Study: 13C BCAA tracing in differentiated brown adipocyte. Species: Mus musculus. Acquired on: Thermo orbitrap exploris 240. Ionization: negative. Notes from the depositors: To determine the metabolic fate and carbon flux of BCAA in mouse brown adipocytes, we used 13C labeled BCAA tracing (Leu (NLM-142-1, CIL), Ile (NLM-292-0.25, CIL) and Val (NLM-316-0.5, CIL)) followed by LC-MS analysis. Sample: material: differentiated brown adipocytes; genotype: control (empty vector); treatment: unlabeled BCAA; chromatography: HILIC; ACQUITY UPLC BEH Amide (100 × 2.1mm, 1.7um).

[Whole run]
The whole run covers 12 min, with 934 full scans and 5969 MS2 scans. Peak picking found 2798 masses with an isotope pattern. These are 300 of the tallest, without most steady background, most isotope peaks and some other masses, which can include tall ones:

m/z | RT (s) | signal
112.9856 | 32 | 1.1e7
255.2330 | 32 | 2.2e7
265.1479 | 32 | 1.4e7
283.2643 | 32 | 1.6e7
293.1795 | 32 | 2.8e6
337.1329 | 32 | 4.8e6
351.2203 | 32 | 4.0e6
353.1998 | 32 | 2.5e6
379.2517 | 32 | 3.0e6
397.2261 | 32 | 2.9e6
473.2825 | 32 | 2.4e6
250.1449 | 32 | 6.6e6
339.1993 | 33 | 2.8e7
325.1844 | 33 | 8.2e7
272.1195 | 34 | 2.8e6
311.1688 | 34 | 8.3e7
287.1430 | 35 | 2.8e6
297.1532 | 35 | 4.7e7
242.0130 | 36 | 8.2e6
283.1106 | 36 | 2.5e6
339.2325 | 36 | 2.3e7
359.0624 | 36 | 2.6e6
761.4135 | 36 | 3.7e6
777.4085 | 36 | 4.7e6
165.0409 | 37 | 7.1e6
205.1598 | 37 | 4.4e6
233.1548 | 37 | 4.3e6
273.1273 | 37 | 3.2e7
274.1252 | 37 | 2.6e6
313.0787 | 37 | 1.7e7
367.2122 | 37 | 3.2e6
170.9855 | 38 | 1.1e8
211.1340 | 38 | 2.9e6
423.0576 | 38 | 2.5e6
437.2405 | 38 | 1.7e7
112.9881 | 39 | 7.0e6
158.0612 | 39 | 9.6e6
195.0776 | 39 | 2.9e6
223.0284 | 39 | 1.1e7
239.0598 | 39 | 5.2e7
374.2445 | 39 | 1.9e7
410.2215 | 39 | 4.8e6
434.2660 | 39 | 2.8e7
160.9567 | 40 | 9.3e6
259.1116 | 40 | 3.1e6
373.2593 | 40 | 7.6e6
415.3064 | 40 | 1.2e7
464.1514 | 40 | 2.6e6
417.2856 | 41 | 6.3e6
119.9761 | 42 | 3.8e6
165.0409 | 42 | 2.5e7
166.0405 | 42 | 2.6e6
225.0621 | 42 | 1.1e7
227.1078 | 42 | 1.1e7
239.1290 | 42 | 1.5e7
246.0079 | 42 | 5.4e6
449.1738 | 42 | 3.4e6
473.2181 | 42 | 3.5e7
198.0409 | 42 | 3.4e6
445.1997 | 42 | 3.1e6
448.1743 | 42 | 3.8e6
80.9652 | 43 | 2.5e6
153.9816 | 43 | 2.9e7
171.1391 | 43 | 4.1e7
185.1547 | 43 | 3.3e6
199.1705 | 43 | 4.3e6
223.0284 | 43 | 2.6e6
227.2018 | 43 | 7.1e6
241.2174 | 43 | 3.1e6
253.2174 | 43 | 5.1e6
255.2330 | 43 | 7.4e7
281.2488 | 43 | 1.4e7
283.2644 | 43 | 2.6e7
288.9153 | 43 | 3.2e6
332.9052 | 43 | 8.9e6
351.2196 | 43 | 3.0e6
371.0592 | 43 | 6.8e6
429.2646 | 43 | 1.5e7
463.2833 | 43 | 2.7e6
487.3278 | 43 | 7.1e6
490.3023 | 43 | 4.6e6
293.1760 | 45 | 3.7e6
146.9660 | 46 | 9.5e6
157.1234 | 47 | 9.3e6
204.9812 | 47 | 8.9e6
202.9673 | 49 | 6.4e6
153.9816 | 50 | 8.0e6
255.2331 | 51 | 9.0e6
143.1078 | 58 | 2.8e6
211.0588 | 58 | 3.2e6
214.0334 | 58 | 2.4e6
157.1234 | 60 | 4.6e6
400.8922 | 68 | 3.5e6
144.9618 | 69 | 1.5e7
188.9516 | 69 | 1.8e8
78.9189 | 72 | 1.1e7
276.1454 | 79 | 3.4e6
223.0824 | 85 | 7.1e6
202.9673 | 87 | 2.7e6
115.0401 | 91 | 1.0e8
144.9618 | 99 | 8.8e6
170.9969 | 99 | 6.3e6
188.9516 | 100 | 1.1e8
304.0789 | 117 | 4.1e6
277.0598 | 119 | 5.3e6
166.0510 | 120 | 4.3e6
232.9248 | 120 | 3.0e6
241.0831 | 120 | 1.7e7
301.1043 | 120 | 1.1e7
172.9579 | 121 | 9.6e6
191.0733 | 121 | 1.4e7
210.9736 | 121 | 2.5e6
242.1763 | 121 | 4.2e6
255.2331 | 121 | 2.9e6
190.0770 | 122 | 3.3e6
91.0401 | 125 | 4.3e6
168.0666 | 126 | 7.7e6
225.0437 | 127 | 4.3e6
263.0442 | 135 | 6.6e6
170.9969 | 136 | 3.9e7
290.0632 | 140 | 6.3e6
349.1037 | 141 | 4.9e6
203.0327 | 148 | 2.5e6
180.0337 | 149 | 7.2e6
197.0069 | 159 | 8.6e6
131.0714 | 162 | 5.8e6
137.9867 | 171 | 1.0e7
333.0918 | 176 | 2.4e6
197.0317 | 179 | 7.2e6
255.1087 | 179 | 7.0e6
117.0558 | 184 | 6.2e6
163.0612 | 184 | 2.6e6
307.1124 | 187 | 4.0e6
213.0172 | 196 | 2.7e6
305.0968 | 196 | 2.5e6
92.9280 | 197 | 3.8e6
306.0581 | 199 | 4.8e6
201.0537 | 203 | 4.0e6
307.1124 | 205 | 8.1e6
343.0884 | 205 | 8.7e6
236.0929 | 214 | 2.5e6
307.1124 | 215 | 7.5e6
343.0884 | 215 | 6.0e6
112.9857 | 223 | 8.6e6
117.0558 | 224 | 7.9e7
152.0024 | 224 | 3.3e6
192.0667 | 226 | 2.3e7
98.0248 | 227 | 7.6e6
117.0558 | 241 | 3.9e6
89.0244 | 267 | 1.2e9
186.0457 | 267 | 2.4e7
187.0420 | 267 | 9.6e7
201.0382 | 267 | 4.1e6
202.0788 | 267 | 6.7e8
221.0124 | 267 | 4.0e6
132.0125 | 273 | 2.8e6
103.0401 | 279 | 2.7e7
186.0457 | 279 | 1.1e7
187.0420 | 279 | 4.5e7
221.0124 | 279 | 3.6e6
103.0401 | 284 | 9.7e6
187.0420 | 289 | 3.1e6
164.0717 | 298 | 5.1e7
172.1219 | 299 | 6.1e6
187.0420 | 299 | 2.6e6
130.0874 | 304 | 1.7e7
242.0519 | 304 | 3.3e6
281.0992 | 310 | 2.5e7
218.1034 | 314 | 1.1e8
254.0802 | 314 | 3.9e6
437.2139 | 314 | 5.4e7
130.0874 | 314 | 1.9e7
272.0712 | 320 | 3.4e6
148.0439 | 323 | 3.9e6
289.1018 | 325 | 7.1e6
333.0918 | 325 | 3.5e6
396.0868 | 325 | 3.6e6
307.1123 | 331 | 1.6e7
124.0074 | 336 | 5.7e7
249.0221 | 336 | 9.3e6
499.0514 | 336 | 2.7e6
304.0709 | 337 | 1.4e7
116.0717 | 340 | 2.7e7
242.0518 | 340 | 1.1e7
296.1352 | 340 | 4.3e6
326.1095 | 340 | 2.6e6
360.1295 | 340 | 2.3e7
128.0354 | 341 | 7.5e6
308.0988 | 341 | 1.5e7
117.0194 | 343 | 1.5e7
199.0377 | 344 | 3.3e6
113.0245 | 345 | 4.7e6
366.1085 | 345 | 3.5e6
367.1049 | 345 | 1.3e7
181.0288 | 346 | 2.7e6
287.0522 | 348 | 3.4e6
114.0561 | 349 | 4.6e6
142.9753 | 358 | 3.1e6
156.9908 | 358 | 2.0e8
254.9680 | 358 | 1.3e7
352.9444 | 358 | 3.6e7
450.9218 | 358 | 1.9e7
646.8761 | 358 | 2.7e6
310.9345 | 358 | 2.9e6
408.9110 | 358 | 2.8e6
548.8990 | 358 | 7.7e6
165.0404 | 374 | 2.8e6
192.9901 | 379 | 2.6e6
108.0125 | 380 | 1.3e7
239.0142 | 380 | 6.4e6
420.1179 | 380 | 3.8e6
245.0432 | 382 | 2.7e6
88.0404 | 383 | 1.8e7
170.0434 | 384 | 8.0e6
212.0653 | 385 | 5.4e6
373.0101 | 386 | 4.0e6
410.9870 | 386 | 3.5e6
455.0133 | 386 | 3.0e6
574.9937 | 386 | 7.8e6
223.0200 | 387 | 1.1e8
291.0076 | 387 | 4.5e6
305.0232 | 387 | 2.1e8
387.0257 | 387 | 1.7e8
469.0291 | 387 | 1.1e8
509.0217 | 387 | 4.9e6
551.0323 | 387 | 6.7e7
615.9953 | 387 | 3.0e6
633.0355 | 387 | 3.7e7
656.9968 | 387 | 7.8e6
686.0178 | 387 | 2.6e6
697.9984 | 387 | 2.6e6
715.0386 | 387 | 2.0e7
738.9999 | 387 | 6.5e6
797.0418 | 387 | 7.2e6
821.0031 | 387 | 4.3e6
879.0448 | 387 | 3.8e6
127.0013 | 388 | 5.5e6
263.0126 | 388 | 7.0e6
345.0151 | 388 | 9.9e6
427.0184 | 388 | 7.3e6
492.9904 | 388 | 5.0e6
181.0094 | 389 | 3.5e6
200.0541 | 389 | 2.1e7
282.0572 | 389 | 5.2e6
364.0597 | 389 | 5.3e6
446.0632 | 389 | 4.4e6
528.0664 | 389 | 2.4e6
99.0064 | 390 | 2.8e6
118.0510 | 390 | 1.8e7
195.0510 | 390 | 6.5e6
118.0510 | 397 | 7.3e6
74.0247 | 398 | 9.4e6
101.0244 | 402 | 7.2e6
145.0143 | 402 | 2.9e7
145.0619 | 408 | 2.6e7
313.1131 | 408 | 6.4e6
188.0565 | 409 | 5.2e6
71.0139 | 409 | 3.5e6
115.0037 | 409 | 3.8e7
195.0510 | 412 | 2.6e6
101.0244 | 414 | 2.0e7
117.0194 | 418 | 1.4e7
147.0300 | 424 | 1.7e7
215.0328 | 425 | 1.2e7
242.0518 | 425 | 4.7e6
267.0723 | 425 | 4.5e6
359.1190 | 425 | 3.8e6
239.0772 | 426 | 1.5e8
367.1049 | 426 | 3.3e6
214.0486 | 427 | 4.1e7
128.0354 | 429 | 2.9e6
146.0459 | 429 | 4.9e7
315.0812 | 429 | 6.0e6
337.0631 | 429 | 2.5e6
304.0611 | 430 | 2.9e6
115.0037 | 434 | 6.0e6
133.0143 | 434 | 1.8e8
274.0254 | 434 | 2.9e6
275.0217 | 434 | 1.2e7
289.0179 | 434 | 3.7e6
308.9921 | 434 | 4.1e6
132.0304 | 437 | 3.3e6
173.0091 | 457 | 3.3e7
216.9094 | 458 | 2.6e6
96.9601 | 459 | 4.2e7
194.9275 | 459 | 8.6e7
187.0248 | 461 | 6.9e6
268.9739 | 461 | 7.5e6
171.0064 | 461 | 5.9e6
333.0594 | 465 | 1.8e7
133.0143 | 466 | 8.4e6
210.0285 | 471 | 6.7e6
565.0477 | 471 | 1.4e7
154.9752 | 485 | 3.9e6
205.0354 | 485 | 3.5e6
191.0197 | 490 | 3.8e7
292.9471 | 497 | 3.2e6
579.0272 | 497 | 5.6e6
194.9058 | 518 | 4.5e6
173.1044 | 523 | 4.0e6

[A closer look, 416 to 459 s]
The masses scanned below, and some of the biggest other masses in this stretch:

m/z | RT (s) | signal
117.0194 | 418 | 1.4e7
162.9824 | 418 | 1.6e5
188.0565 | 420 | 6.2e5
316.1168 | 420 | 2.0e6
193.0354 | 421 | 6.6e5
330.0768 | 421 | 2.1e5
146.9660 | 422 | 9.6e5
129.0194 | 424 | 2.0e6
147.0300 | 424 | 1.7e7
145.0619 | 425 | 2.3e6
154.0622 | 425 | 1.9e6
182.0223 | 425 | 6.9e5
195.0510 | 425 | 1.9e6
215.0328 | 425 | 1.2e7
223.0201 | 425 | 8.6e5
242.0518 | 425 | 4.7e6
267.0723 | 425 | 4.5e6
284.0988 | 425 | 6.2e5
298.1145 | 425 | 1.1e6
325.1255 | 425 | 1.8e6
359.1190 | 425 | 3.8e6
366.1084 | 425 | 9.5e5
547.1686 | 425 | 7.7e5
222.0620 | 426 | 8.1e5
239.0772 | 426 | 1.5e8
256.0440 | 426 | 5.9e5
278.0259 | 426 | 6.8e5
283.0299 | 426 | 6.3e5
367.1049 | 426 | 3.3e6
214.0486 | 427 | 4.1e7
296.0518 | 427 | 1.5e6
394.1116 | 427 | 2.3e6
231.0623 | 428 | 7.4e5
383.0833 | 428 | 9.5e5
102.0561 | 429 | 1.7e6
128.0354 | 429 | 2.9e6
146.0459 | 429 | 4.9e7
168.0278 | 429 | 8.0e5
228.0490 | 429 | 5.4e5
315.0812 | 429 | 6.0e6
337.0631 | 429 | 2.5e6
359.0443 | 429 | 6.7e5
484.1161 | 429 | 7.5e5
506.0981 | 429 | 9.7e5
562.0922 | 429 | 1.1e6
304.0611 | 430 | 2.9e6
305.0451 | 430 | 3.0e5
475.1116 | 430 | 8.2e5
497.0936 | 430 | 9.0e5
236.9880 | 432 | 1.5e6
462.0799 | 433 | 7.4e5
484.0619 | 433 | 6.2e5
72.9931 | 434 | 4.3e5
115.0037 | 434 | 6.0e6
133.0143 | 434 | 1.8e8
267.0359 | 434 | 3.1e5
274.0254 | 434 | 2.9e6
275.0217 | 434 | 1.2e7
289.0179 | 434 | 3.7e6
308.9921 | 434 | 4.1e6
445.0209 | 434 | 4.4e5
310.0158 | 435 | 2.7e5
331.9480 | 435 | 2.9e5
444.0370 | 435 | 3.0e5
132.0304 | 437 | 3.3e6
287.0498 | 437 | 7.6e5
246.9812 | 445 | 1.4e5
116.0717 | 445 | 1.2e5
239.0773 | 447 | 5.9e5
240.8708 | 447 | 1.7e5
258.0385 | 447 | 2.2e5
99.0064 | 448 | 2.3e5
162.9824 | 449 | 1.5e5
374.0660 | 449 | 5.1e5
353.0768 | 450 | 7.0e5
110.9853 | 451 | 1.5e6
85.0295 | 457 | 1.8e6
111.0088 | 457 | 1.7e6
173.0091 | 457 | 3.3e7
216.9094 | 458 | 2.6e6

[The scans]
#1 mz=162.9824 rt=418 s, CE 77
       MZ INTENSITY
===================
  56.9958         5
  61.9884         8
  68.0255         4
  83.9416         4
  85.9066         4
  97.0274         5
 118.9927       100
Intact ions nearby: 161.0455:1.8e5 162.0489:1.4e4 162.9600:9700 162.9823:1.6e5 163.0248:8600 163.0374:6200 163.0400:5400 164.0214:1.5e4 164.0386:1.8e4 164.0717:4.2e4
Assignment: Likely PFPrA, O=C(O)C(F)(F)C(F)(F)F or a close isomer (C3HF5O2, [M-H]-). (p = 0.85).
Peaks: m/z 56.9958 F3-; m/z 118.9927 C2F5-
Chance of each structure for C3HF5O2 [M-H]-: 42% PFPrA, O=C(O)C(F)(F)C(F)(F)F; 58% none of these

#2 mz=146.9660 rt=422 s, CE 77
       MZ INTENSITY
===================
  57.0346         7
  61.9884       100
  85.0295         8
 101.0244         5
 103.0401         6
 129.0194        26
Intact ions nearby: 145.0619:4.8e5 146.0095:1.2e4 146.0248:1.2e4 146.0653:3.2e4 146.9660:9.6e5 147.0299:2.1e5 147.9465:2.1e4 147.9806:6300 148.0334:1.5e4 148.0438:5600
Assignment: No annotation.

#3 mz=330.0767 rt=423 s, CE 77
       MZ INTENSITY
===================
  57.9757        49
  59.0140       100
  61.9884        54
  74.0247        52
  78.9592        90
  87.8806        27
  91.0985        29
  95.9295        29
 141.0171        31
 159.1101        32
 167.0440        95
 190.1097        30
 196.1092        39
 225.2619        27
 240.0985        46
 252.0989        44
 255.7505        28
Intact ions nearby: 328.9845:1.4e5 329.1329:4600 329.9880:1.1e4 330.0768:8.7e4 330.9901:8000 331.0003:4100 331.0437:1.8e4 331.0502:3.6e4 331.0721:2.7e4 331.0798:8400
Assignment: Ion formula C12H16N3O6S-; adduct and structure open. (p = 0.97). Likely class: Carboxylic acids and derivatives. This scan alone may not settle the call.
Peaks: m/z 57.9757 CNS-; m/z 59.0140 C2H3O2-; m/z 74.0247 C2H4NO2-; m/z 141.0171 C4H3N3O3-•; m/z 196.1092 C9H14N3O2-; m/z 240.0985 C10H14N3O4-; m/z 252.0989 C11H14N3O4-

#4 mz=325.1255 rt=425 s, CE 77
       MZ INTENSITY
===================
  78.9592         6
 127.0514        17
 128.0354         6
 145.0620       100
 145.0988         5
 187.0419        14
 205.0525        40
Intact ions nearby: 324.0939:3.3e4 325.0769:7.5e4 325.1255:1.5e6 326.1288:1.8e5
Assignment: Mass differences fit C6H12O6 to 145.0620. Small ions: 145.0988 C6H13N2O2-, 145.0620 C5H9N2O3-, 128.0354 C5H6NO3-, 127.0514 C5H7N2O2-.

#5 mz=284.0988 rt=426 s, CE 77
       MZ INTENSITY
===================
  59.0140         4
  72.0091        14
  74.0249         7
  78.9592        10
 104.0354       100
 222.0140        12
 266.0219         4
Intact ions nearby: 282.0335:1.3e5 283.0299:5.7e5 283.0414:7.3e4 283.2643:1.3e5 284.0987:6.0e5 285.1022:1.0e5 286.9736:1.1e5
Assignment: Best ion formula, uncertain: C9H18NO9-. This ion alone may not settle the call. (p = 0.72).
Peaks: m/z 59.0140 C2H3O2-; m/z 72.0091 C2H2NO2-; m/z 74.0249 C2H4NO2-; m/z 104.0354 C3H6NO3-

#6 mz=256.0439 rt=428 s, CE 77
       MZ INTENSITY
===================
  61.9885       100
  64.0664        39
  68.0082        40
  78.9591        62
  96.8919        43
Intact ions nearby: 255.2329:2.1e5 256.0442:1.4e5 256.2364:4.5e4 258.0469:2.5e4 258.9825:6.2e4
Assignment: Ion formula C8H11NNaO7-; adduct and structure open. This ion alone may not settle the call.

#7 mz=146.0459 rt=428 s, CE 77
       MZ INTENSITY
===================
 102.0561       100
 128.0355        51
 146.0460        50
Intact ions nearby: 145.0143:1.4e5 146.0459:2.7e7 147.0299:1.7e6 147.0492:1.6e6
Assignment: glutamic acid, NC(CCC(=O)O)C(=O)O; C5H9NO4, [M-H]-. No standard was run. (p = 0.96). Likely class: Carboxylic acids and derivatives.
Peaks: m/z 102.0561 C4H8NO2-; m/z 128.0355 C5H6NO3-; m/z 146.0460 C5H8NO4- (precursor)
Chance of each structure for C5H9NO4 [M-H]-: 96% glutamic acid, NC(CCC(=O)O)C(=O)O; 4% none of these

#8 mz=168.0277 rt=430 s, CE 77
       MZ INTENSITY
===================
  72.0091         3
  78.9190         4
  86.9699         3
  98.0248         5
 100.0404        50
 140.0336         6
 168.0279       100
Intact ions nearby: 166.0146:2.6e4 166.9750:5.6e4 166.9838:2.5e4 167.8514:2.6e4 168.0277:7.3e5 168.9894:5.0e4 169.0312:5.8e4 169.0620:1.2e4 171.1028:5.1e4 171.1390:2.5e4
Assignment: Comes out with scan 7, and together they fit one molecule, C5H9NO4, as [M-H]- there and [M+Na-2H]- here. Likely glutamic acid, NC(CCC(=O)O)C(=O)O (C5H9NO4, [M+Na-2H]-). (p = 0.89). Likely class: Carboxylic acids and derivatives. This ion alone may not settle the call.
Peaks: m/z 72.0091 C2H2NO2-; m/z 98.0248 C4H4NO2-; m/z 100.0404 C4H6NO2-; m/z 140.0336 C4H7NNaO3-; m/z 168.0279 C5H7NNaO4- (precursor)

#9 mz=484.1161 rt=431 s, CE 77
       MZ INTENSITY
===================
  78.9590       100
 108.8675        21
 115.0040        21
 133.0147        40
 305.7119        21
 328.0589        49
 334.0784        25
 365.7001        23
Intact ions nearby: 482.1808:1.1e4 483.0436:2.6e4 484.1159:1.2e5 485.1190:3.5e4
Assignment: Small ions: 115.0040 C4H3O4-. Ranked ion formulas (unconfirmed): C24H23NO8P- 0.40.

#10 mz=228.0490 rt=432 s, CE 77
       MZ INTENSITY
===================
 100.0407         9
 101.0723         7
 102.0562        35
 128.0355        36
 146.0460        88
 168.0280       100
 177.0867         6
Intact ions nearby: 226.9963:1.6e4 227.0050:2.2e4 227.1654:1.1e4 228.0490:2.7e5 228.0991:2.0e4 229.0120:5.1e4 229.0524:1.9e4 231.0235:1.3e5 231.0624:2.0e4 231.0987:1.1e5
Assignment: Appears at about the same time as scan 7, and the two masses fit one molecule, C5H9NO4, as [M-H]- there and [M-H+CH3COONa]- here. From this scan alone: Mass differences fit C2H4O2 to 168.0280. Small ions: 146.0460 C5H8NO4-, 128.0355 C5H6NO3-, 102.0562 C4H8NO2-, 100.0407 C4H6NO2-.

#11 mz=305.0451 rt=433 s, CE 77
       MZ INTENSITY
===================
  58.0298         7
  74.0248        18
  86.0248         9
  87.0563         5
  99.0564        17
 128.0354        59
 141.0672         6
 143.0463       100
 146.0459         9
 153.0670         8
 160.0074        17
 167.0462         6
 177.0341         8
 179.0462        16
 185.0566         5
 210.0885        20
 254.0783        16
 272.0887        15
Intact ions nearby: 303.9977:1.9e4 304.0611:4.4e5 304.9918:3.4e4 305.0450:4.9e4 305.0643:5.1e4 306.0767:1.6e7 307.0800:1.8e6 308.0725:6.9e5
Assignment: Ranked ion formulas (unconfirmed): C10H13N2O7S- 0.58. The first would be C10H14N2O7S as [M-H]-. Under C10H13N2O7S-: assigned ions: 185.0566 C7H9N2O4-, 179.0462 C8H7N2O3-, 177.0341 C5H9N2O3S-, 167.0462 C7H7N2O3-, 160.0074 C5H6NO3S-, 153.0670 C7H9N2O2-, 146.0459 C5H8NO4-, 143.0463 C5H7N2O3-, 141.0672 C6H9N2O2-, 128.0354 C5H6NO3-, 99.0564 C4H7N2O-, 87.0563 C3H7N2O-, 86.0248 C3H4NO2-, 74.0248 C2H4NO2-, 58.0298 C2H4NO-. The spectrum may be mixed.

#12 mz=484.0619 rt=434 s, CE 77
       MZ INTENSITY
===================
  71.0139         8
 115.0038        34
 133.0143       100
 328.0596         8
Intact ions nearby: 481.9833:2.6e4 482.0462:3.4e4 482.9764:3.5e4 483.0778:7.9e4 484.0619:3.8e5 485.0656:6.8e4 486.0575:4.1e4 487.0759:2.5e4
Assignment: Small ions: 115.0038 C4H3O4-, 71.0139 C3H3O2-.

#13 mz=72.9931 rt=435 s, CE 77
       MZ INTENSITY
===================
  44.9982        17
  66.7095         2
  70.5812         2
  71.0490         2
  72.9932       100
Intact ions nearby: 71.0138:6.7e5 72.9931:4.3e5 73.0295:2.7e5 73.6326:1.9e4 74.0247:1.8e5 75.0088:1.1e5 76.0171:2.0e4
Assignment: Ion formula C2HO3-; adduct and structure open. This scan alone may not settle the call. (p = 0.98).
Peaks: m/z 44.9982 CHO2-; m/z 72.9932 C2HO3- (precursor)
Chance of each structure for C2H2O3 [M-H]-: 37% glyoxylate, O=CC(=O)O; 63% none of these

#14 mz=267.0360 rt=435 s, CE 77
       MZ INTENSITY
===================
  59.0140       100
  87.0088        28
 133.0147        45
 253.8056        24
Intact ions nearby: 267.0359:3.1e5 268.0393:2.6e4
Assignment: Best ion formula, uncertain: C8H11O10-. (p = 0.80).
Peaks: m/z 59.0140 C2H3O2-; m/z 87.0088 C3H3O3-; m/z 133.0147 C4H5O5-

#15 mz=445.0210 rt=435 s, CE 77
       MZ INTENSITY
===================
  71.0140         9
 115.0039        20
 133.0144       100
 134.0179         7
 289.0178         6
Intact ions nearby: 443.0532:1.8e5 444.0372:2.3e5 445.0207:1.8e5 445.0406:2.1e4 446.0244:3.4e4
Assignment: Small ions: 115.0039 C4H3O4-, 71.0140 C3H3O2-.

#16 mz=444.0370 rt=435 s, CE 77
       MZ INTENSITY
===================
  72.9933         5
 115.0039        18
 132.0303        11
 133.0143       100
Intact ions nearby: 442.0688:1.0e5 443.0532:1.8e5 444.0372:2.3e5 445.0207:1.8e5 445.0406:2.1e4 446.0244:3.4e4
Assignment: Small ions: 115.0039 C4H3O4-, 72.9933 C2HO3-.

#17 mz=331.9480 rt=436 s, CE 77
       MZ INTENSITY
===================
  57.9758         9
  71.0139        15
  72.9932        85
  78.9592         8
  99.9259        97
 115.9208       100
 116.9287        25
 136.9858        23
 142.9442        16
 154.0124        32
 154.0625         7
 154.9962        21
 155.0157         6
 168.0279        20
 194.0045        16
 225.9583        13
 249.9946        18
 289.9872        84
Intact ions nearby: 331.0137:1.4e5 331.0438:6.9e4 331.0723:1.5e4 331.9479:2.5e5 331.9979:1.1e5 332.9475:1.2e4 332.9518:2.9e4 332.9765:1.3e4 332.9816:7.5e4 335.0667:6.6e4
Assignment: Small ions: 72.9932 C2HO3-, 71.0139 C3H3O2-.

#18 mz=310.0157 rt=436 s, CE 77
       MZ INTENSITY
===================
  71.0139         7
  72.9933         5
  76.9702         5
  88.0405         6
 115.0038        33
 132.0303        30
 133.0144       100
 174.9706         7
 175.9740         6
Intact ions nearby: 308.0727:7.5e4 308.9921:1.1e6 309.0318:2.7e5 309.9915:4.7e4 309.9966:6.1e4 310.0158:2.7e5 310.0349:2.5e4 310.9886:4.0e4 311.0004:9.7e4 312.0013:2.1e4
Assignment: Small ions: 115.0038 C4H3O4-, 88.0405 C3H6NO2-, 72.9933 C2HO3-, 71.0139 C3H3O2-. Ranked ion formulas (unconfirmed): C9H13NO7PS- 0.10.

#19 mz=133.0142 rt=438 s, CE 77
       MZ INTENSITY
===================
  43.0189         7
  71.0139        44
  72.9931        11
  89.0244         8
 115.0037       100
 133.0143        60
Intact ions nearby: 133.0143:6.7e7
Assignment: Level 2: Malic acid | C4H6O5 | [M-H]- | O=C(O)CC(O)C(=O)O Stereochemistry is not determined. Belongs to Organic acids and derivatives / Hydroxy acids and derivatives.
Peaks: m/z 43.0189 C2H3O-; m/z 71.0139 C3H3O2-; m/z 72.9931 C2HO3-; m/z 89.0244 C3H5O3-; m/z 115.0037 C4H3O4-; m/z 133.0143 C4H5O5- (precursor)

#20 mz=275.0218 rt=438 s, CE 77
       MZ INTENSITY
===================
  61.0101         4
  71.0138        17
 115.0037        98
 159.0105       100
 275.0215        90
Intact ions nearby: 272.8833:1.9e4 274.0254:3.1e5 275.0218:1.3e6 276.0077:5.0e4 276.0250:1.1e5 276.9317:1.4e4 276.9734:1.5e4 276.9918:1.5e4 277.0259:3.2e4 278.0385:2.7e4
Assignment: Small ions: 115.0037 C4H3O4-, 71.0138 C3H3O2-.

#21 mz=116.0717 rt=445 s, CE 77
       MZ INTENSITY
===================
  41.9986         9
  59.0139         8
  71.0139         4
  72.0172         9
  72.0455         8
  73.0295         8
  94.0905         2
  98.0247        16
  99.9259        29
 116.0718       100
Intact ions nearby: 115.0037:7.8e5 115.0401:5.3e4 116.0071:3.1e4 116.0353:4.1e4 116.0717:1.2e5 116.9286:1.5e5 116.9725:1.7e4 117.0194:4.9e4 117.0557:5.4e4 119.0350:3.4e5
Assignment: Likely formula C5H11NO2 ([M-H]-, ion C5H10NO2-).

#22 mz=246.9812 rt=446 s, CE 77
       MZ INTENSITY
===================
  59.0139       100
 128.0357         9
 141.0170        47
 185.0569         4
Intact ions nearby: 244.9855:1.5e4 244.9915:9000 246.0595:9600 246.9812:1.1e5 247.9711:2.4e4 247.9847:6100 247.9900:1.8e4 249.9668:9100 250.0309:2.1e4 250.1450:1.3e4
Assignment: Not annotated.

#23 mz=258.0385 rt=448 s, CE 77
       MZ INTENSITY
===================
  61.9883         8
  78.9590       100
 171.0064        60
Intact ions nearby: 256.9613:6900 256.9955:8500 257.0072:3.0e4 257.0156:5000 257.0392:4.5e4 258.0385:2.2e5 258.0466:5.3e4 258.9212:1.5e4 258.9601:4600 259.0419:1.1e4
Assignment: Tentatively glycero-3-phosphoserine, NC(COP(=O)(O)OCC(O)CO)C(=O)O (C6H14NO8P, [M-H]-). (p = 0.64). Likely class: Glycerophospholipids.
Peaks: m/z 78.9590 O3P-; m/z 171.0064 C3H8O6P-
Chance of each structure for C6H14NO8P [M-H]-: 64% glycero-3-phosphoserine, NC(COP(=O)(O)OCC(O)CO)C(=O)O; 5% NC(COP(=O)(O)OC(CO)CO)C(=O)O; 31% none of these

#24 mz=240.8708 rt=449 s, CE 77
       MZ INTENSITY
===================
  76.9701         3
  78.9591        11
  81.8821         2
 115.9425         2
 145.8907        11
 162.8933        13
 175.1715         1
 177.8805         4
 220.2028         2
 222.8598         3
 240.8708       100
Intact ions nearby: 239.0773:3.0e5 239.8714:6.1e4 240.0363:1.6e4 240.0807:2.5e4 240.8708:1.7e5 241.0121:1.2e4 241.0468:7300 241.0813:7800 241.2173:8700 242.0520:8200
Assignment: Likely inorganic or metal-containing ion. (p = 0.80)

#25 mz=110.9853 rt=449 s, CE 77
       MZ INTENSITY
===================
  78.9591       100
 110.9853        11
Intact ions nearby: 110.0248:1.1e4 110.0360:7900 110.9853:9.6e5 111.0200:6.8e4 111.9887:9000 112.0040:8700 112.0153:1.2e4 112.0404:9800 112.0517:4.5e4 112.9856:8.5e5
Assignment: Likely Methyl dihydrogen phosphate, COP(=O)(O)O (CH5O4P, [M-H]-). (p = 0.80). Likely class: Organic phosphoric acids and derivatives.
Peaks: m/z 78.9591 O3P- metaphosphate; m/z 110.9853 CH4O4P- (precursor)
Chance of each structure for CH5O4P [M-H]-: 80% Methyl dihydrogen phosphate, COP(=O)(O)O; 20% none of these

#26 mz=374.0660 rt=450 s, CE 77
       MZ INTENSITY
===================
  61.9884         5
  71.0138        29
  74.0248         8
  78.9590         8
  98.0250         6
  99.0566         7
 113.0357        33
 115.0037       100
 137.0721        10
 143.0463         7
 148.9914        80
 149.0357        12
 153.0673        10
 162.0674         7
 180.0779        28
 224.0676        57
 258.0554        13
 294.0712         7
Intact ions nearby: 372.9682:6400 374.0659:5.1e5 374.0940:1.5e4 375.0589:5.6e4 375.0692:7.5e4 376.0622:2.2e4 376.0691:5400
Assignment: Ranked ion formulas (unconfirmed): C13H16N3O8S- 0.59; C15H13N5O5P- 0.20. The first would be C13H17N3O8S as [M-H]-. Under C13H16N3O8S-: peaks explained: 258.0554 C9H12N3O4S-, 224.0676 C9H10N3O4-, 180.0779 C8H10N3O2-, 162.0674 C8H8N3O-, 153.0673 C7H9N2O2-, 149.0357 C7H5N2O2-, 148.9914 C4H5O4S-, 143.0463 C5H7N2O3-, 137.0721 C7H9N2O-, 115.0037 C4H3O4-, 113.0357 C4H5N2O2-, 99.0566 C4H7N2O-, 98.0250 C4H4NO2-, 74.0248 C2H4NO2-, 71.0138 C3H3O2-.

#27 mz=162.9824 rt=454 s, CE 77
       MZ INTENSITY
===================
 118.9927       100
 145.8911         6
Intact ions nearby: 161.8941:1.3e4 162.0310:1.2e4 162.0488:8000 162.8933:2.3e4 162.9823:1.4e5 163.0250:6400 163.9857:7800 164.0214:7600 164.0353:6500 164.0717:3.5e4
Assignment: Likely PFPrA, O=C(O)C(F)(F)C(F)(F)F (C3HF5O2, [M-H]-). (p = 0.80).
Peaks: m/z 118.9927 C2F5-
Chance of each structure for C3HF5O2 [M-H]-: 80% PFPrA, O=C(O)C(F)(F)C(F)(F)F; 20% none of these

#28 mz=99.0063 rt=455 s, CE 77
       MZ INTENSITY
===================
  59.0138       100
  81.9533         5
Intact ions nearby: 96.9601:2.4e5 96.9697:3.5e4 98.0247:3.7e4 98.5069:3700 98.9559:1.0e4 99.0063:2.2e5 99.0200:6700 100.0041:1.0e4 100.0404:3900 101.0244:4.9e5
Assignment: Likely formula C4H4O3 ([M-H]-, ion C4H3O3-). (p = 0.84)

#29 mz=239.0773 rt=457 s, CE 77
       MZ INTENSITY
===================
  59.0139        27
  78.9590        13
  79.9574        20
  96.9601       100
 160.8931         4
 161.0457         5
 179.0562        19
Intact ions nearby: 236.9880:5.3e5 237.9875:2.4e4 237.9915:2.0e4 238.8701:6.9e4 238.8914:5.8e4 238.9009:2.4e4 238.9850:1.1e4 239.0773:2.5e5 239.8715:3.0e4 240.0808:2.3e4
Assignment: Ion formula C8H15O8-; adduct and structure open. Much of the strong signal is not assigned to this ion.

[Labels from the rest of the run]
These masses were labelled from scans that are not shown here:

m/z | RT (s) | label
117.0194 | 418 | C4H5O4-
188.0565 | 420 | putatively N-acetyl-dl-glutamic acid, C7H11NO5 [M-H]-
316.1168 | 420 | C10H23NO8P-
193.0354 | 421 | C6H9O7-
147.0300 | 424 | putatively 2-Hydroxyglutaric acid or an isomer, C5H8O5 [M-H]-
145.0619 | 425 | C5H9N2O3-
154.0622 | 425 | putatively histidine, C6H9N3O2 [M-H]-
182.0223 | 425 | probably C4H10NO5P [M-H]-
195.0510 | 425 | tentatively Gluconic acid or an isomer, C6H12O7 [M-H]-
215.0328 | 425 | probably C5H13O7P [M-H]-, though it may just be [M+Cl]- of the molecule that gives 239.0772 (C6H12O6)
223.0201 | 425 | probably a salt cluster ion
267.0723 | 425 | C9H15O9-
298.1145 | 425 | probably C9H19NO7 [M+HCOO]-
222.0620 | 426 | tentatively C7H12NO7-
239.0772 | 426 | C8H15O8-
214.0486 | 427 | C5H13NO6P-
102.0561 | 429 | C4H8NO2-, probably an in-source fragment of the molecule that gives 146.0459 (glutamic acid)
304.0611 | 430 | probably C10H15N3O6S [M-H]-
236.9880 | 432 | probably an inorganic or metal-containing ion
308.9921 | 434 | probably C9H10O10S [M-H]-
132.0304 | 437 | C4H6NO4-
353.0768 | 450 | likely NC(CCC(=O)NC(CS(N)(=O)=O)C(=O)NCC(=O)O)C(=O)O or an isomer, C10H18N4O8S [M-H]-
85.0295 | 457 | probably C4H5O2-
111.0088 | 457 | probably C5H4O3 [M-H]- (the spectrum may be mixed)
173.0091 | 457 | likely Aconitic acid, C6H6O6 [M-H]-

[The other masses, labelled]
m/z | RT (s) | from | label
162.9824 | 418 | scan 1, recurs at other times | likely PFPrA or an isomer, C3HF5O2 [M-H]- (perhaps background, or a peak's tail)
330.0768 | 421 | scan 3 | probably C12H16N3O6S-
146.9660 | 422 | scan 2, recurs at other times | unassigned (perhaps background, or a peak's tail)
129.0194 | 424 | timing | probably [M-H-H2O]- of the molecule that gives 147.0300 (putatively 2-Hydroxyglutaric acid or an isomer)
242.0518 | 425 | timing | probably [M+NO3]- of the molecule that gives 239.0772 (C6H12O6)
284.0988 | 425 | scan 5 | tentatively C9H18NO9-
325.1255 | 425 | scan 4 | unassigned
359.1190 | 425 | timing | probably [2M-H]- of the molecule that gives 239.0772 (C6H12O6)
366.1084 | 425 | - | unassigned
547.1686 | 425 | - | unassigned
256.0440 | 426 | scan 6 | probably C8H11NNaO7-
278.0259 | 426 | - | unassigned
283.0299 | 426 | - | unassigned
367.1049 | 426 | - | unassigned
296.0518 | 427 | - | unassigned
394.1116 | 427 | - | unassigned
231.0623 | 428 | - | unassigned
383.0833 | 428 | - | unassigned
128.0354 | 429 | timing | probably [M-H-H2O]- of the molecule that gives 146.0459 (glutamic acid)
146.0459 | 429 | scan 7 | glutamic acid, C5H9NO4 [M-H]-
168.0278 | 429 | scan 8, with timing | probably [M+Na-2H]- of the molecule that gives 146.0459 (glutamic acid)
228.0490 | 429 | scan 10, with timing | probably [M-H+CH3COONa]- of the molecule that gives 146.0459 (glutamic acid)
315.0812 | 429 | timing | probably [2M+Na-2H]- of the molecule that gives 146.0459 (glutamic acid)
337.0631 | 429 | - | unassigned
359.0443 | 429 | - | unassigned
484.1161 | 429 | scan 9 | unassigned
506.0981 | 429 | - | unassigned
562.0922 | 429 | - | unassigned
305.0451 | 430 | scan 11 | unassigned
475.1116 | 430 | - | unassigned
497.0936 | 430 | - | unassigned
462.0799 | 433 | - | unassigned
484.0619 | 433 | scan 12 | unassigned
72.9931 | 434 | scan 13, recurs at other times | probably C2HO3- (perhaps background, or a peak's tail)
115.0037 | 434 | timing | probably [M-H-H2O]- of the molecule that gives 133.0143 (putatively Malic acid)
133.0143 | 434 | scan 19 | putatively Malic acid, C4H6O5 [M-H]-
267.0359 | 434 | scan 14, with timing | probably [2M-H]- of the molecule that gives 133.0143 (putatively Malic acid)
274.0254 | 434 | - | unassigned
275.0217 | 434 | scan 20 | unassigned
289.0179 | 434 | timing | probably [2M+Na-2H]- of the molecule that gives 133.0143 (putatively Malic acid)
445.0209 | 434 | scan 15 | unassigned
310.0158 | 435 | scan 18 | unassigned
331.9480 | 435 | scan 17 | unassigned
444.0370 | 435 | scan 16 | unassigned
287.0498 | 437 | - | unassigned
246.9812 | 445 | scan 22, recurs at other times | unassigned (perhaps background, or a peak's tail)
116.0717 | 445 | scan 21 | probably C5H11NO2 [M-H]-
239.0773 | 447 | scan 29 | probably C8H15O8- (the spectrum may be mixed)
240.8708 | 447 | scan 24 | probably an inorganic or metal-containing ion
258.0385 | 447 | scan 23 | tentatively glycero-3-phosphoserine, C6H14NO8P [M-H]-
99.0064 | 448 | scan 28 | probably C4H4O3 [M-H]-
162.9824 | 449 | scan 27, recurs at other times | likely PFPrA, C3HF5O2 [M-H]- (perhaps background, or a peak's tail)
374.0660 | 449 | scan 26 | unassigned
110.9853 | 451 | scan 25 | likely Methyl dihydrogen phosphate, CH5O4P [M-H]-
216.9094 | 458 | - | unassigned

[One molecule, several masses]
- At 424 s, 2 masses probably come from one molecule, putatively 2-Hydroxyglutaric acid or an isomer (C5H8O5): 147.0300 [M-H]- and 129.0194 [M-H-H2O]-.
- At 426 s, 3 masses probably come from one molecule, C6H12O6: 239.0772 [M+CH3COO]-, 242.0518 [M+NO3]- and 359.1190 [2M-H]-.
- At 429 s, 6 masses probably come from one molecule, glutamic acid (C5H9NO4): 146.0459 [M-H]-, 168.0278 [M+Na-2H]-, 228.0490 [M-H+CH3COONa]-, 128.0354 [M-H-H2O]-, 315.0812 [2M+Na-2H]- and 102.0561 fragment.
- At 434 s, 4 masses probably come from one molecule, putatively Malic acid (C4H6O5): 133.0143 [M-H]-, 115.0037 [M-H-H2O]-, 267.0359 [2M-H]- and 289.0179 [2M+Na-2H]-.